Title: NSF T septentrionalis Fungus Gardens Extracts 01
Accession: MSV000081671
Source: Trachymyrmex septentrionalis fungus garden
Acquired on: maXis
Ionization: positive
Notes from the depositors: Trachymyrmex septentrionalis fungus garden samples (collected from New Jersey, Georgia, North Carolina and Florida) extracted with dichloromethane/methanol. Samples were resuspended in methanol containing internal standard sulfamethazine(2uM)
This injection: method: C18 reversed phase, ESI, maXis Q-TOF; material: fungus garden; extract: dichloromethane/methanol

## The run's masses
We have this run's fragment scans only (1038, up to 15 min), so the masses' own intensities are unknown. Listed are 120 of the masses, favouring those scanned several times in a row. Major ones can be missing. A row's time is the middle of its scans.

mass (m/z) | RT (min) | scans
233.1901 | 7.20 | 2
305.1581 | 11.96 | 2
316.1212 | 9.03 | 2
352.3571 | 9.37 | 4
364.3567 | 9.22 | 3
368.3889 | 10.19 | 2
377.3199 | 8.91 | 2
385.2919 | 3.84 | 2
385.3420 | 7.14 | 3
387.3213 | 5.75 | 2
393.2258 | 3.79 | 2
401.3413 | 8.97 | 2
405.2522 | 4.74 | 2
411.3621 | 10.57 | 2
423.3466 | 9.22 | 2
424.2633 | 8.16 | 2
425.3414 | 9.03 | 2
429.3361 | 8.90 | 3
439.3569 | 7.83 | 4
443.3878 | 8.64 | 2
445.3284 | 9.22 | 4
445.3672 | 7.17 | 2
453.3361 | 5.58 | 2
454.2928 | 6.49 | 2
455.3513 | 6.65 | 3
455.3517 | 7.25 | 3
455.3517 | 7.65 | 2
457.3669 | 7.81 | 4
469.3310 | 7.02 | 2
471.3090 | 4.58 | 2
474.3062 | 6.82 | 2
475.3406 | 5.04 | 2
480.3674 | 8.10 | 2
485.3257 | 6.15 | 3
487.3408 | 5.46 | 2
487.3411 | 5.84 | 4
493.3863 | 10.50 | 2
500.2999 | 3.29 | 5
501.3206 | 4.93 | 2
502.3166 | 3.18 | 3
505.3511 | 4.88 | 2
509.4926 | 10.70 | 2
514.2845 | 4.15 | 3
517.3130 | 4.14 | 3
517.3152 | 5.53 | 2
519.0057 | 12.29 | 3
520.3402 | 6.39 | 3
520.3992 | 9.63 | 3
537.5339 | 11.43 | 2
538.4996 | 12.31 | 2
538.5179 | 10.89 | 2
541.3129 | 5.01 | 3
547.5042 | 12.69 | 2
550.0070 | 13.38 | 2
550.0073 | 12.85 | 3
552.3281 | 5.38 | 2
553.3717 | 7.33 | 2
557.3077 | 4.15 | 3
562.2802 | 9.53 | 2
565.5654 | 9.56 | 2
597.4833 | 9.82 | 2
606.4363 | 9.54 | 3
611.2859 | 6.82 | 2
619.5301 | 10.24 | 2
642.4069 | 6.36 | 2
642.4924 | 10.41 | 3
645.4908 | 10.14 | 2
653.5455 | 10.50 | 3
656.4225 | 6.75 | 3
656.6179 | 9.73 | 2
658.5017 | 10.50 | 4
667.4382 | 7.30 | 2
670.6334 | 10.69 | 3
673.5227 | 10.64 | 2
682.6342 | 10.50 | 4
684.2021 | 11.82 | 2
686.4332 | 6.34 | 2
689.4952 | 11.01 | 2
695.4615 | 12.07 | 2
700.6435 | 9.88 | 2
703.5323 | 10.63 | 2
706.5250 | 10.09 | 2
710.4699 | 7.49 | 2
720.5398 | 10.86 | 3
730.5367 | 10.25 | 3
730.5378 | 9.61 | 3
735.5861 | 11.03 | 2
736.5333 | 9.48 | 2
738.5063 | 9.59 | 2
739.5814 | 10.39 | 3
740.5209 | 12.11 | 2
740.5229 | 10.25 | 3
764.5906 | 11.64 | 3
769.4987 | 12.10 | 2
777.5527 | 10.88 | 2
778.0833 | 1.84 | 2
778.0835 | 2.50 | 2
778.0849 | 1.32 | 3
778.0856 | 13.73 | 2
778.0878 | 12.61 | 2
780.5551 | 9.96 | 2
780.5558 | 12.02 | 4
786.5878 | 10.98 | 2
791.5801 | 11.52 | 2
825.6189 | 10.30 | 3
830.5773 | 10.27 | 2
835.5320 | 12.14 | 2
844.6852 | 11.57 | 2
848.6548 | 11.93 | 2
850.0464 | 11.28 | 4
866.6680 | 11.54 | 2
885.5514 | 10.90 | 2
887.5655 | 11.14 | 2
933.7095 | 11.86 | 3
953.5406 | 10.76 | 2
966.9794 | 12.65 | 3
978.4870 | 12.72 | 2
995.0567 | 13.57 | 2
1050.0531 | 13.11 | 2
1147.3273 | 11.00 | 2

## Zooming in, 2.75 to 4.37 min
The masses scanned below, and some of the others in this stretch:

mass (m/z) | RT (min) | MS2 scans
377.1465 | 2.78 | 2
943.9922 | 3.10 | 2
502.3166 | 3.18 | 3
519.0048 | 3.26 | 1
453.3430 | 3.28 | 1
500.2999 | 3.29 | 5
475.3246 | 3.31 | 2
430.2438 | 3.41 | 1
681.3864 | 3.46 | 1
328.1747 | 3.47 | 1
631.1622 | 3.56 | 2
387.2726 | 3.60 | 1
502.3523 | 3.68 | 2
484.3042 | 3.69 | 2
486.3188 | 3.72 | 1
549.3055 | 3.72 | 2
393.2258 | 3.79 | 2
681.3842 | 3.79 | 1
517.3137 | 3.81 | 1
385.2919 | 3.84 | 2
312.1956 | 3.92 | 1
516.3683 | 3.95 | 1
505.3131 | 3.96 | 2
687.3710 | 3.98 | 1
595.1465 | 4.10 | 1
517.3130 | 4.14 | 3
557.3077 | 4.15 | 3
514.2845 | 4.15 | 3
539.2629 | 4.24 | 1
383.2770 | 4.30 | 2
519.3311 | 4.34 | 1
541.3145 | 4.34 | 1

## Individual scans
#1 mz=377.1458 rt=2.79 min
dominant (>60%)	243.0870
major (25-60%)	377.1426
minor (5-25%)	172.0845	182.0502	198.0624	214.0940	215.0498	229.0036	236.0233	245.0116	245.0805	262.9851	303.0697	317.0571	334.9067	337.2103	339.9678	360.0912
[M+H]+ of C17H20N4O6; best candidate, uncertain: Riboflavin, Cc1cc2nc3c(=O)[nH]c(=O)nc-3n(CC(O)C(O)C(O)CO)c2cc1C. Class: Pteridines and derivatives.
Peak formulas, by exact mass: 198.0624 = C8H10N2O4+•; 214.0940 = C9H14N2O4+•; 245.0805 = C14H13O4+; 377.1426 = C17H21N4O6+ precursor
Structure candidates for C17H20N4O6 [M+H]+, most likely first: Riboflavin, Cc1cc2nc3c(=O)[nH]c(=O)nc-3n(CC(O)C(O)C(O)CO)c2cc1C: 0.62; Cc1ccc2c(nc3c(=O)[nH]c(=O)nc-3n2CC(O)C(O)C(O)CO)c1C: 0.07; none of these: 0.31

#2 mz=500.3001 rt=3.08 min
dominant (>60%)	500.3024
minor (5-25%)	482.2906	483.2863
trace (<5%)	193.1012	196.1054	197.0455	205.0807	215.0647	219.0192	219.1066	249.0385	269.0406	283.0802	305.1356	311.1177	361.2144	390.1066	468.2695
Best ion formula, uncertain: C29H42NO6+.

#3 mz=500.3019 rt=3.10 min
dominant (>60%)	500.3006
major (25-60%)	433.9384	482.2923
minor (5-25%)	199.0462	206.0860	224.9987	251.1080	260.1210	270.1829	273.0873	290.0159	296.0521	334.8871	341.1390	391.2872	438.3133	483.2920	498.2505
Best ion formula, uncertain: C29H42NO6+. This scan alone may not settle the call. Much of the strong signal is not assigned to this ion.

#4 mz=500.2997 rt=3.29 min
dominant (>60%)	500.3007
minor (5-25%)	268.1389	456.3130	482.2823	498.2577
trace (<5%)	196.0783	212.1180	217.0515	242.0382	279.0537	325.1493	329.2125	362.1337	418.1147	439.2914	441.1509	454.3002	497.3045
Best ion formula, uncertain: C29H42NO6+.

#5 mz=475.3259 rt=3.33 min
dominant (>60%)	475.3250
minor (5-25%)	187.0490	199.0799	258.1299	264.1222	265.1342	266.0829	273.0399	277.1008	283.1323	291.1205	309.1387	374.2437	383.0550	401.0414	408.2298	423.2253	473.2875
Best ion formula, uncertain: C24H44N4NaO4+. This ion alone may not settle the call.

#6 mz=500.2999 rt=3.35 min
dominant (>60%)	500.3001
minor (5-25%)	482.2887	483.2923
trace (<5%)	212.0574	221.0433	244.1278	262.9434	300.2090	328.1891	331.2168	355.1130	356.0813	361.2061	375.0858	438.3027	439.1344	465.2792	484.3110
Best ion formula, uncertain: C29H42NO6+.
Peak formulas, by exact mass: 221.0433 = C11H9O5+; 328.1891 = C20H26NO3+; 482.2887 = C29H40NO5+; 500.3001 = C29H42NO6+ precursor

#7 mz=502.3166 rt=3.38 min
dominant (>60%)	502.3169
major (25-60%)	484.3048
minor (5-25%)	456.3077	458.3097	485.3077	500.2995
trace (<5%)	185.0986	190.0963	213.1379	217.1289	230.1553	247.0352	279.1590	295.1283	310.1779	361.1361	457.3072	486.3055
Best ion formula, uncertain: C29H44NO6+. This scan alone may not settle the call.

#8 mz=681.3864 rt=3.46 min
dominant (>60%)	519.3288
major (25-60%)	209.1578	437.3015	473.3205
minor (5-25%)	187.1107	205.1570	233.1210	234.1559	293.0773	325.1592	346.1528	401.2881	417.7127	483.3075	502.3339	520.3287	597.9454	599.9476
Best ion formula, uncertain: C36H57O12+. This scan alone may not settle the call.

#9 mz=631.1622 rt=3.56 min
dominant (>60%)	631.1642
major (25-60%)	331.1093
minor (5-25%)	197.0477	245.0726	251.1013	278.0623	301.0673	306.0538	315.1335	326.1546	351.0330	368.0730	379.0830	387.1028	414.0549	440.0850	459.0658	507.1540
Ion formula C28H32NaO15+; adduct and structure open. This ion alone may not settle the call.

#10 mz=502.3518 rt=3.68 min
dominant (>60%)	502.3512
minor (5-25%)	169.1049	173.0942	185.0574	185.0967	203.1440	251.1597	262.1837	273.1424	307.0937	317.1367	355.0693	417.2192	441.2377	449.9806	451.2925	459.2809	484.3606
Best ion formula, uncertain: C30H48NO5+.

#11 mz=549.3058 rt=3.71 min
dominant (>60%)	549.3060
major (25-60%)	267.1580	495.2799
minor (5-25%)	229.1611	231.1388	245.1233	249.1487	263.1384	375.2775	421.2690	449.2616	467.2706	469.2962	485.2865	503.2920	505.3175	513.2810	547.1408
Best ion formula, uncertain: C30H45O9+. This scan alone may not settle the call.

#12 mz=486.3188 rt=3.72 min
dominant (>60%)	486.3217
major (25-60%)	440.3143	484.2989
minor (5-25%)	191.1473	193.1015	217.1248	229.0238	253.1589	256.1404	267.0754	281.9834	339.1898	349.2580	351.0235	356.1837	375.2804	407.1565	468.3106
Best ion formula, uncertain: C29H44NO5+. This scan alone may not settle the call.

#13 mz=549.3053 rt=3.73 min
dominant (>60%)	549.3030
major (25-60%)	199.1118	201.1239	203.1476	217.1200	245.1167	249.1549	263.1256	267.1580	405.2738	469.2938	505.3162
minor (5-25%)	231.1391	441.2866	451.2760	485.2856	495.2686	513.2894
Best ion formula, uncertain: C30H45O9+. This scan alone may not settle the call.

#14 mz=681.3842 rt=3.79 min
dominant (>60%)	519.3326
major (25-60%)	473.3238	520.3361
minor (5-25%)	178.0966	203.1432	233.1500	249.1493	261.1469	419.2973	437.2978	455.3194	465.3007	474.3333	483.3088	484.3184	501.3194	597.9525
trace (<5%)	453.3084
Ion C36H57O12+, likely [M+H]+ of C36H56O12; structure open.
Peak formulas, by exact mass: 203.1432 = C14H19O+; 249.1493 = C15H21O3+; 455.3194 = C22H47O9+; 473.3238 = C29H45O5+; 483.3088 = C30H43O5+; 501.3194 = C30H45O6+; 519.3326 = C30H47O7+

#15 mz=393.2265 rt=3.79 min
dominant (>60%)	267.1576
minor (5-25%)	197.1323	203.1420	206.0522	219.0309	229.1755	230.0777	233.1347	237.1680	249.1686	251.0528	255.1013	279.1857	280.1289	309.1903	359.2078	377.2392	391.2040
Best ion formula, uncertain: C22H33O6+.

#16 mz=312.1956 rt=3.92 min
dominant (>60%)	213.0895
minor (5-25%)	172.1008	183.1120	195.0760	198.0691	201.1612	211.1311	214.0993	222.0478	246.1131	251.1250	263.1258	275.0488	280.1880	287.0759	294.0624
Best ion formula, uncertain: C20H26NO2+. This scan alone may not settle the call.

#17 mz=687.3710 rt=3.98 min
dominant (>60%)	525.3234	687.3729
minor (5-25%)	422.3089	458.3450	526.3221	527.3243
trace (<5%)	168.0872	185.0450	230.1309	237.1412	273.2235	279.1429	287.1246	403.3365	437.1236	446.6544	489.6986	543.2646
Ion C36H56NaO11+, likely [M+Na]+ of C36H56O11; structure open.

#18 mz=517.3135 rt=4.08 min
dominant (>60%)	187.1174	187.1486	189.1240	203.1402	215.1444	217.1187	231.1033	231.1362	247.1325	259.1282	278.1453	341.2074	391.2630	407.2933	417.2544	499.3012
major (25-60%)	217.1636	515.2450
Best ion formula, uncertain: C30H45O7+. This scan alone may not settle the call.

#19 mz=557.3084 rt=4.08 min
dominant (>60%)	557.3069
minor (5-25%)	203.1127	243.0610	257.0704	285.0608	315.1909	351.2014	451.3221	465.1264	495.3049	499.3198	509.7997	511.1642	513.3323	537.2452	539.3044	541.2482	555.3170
Best ion formula, uncertain: C30H46NaO8+. This scan alone may not settle the call.

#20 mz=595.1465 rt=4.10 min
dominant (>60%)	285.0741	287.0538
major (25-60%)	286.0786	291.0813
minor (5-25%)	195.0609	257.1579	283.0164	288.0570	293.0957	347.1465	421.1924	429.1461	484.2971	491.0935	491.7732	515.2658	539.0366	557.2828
Ion formula C30H27O13+; adduct and structure open. This scan alone may not settle the call.

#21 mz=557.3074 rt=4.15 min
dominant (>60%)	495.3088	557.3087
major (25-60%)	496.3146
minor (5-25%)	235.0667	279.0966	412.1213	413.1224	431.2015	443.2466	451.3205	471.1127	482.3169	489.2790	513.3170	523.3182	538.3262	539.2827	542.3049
Best ion formula, uncertain: C30H46NaO8+.

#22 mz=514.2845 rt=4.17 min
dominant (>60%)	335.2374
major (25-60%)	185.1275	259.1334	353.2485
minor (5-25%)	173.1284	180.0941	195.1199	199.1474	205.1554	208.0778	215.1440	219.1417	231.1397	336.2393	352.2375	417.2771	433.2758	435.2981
Ion formula C26H44NO7S+; adduct and structure open. This scan alone may not settle the call.

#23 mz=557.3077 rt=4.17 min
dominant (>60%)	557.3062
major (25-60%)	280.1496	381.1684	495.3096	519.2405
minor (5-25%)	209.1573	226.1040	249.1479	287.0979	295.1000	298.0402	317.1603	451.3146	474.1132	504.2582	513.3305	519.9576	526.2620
Best ion formula, uncertain: C30H46NaO8+. This scan alone may not settle the call.

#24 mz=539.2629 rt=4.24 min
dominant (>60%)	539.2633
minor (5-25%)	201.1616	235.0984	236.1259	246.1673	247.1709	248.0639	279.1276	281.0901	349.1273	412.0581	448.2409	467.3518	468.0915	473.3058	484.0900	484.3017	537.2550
Best ion formula, uncertain: C29H40NaO8+. This ion alone may not settle the call.

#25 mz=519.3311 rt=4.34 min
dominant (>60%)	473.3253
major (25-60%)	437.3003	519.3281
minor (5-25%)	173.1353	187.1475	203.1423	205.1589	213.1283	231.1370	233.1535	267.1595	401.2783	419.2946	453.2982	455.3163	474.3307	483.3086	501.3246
Ion C30H47O7+, likely [M+H]+ of C30H46O7; structure open.
Peak formulas, by exact mass: 187.1475 = C14H19+; 203.1423 = C14H19O+; 205.1589 = C14H21O+; 231.1370 = C15H19O2+; 233.1535 = C15H21O2+; 267.1595 = C15H23O4+; 419.2946 = C29H39O2+; 453.2982 = C29H41O4+; 455.3163 = C29H43O4+; 473.3253 = C29H45O5+; 483.3086 = C30H43O5+; 519.3281 = C30H47O7+ precursor

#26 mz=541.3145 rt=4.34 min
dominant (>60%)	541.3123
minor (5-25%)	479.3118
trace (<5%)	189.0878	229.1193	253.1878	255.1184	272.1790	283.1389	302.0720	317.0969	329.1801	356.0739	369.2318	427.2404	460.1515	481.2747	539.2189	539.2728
Appears at about the same time as scan 25, and the two masses fit one molecule, C30H46O7, as [M+H]+ there and [M+Na]+ here. The ion is then C30H46NaO7+.

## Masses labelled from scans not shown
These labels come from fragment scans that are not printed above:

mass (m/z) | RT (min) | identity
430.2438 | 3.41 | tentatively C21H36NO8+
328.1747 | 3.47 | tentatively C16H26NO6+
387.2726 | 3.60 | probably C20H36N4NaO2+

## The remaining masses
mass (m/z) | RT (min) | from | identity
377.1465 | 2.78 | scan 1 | tentatively Riboflavin, C17H20N4O6 [M+H]+
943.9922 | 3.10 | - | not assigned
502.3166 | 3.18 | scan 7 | tentatively C29H44NO6+
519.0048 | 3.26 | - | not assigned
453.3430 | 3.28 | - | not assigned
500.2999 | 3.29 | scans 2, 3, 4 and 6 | tentatively C29H42NO6+
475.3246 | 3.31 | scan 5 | tentatively C24H44N4NaO4+
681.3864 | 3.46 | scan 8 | tentatively C36H57O12+
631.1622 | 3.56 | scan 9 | probably C28H32NaO15+
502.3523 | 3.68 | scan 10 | tentatively C30H48NO5+
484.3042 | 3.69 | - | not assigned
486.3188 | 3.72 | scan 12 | tentatively C29H44NO5+
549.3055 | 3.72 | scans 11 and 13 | tentatively C30H45O9+
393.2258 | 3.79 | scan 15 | tentatively C22H33O6+
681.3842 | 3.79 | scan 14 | probably C36H56O12 [M+H]+
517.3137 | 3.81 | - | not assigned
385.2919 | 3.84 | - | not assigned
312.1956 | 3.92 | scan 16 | tentatively C20H26NO2+
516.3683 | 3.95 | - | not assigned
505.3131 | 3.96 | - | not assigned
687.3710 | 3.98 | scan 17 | probably C36H56O11 [M+Na]+
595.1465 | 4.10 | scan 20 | probably C30H27O13+
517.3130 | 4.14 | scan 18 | tentatively C30H45O7+
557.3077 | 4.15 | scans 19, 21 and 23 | tentatively C30H46NaO8+
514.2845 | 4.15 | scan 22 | probably C26H44NO7S+
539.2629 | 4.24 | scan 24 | tentatively C29H40NaO8+
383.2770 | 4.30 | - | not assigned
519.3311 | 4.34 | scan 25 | probably C30H46O7 [M+H]+
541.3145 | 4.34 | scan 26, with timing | probably [M+Na]+ of the molecule that gives 519.3311 (C30H46O7)

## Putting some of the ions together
- At 4.34 min, 2 masses probably come from one molecule, C30H46O7: 519.3311 [M+H]+ and 541.3145 [M+Na]+.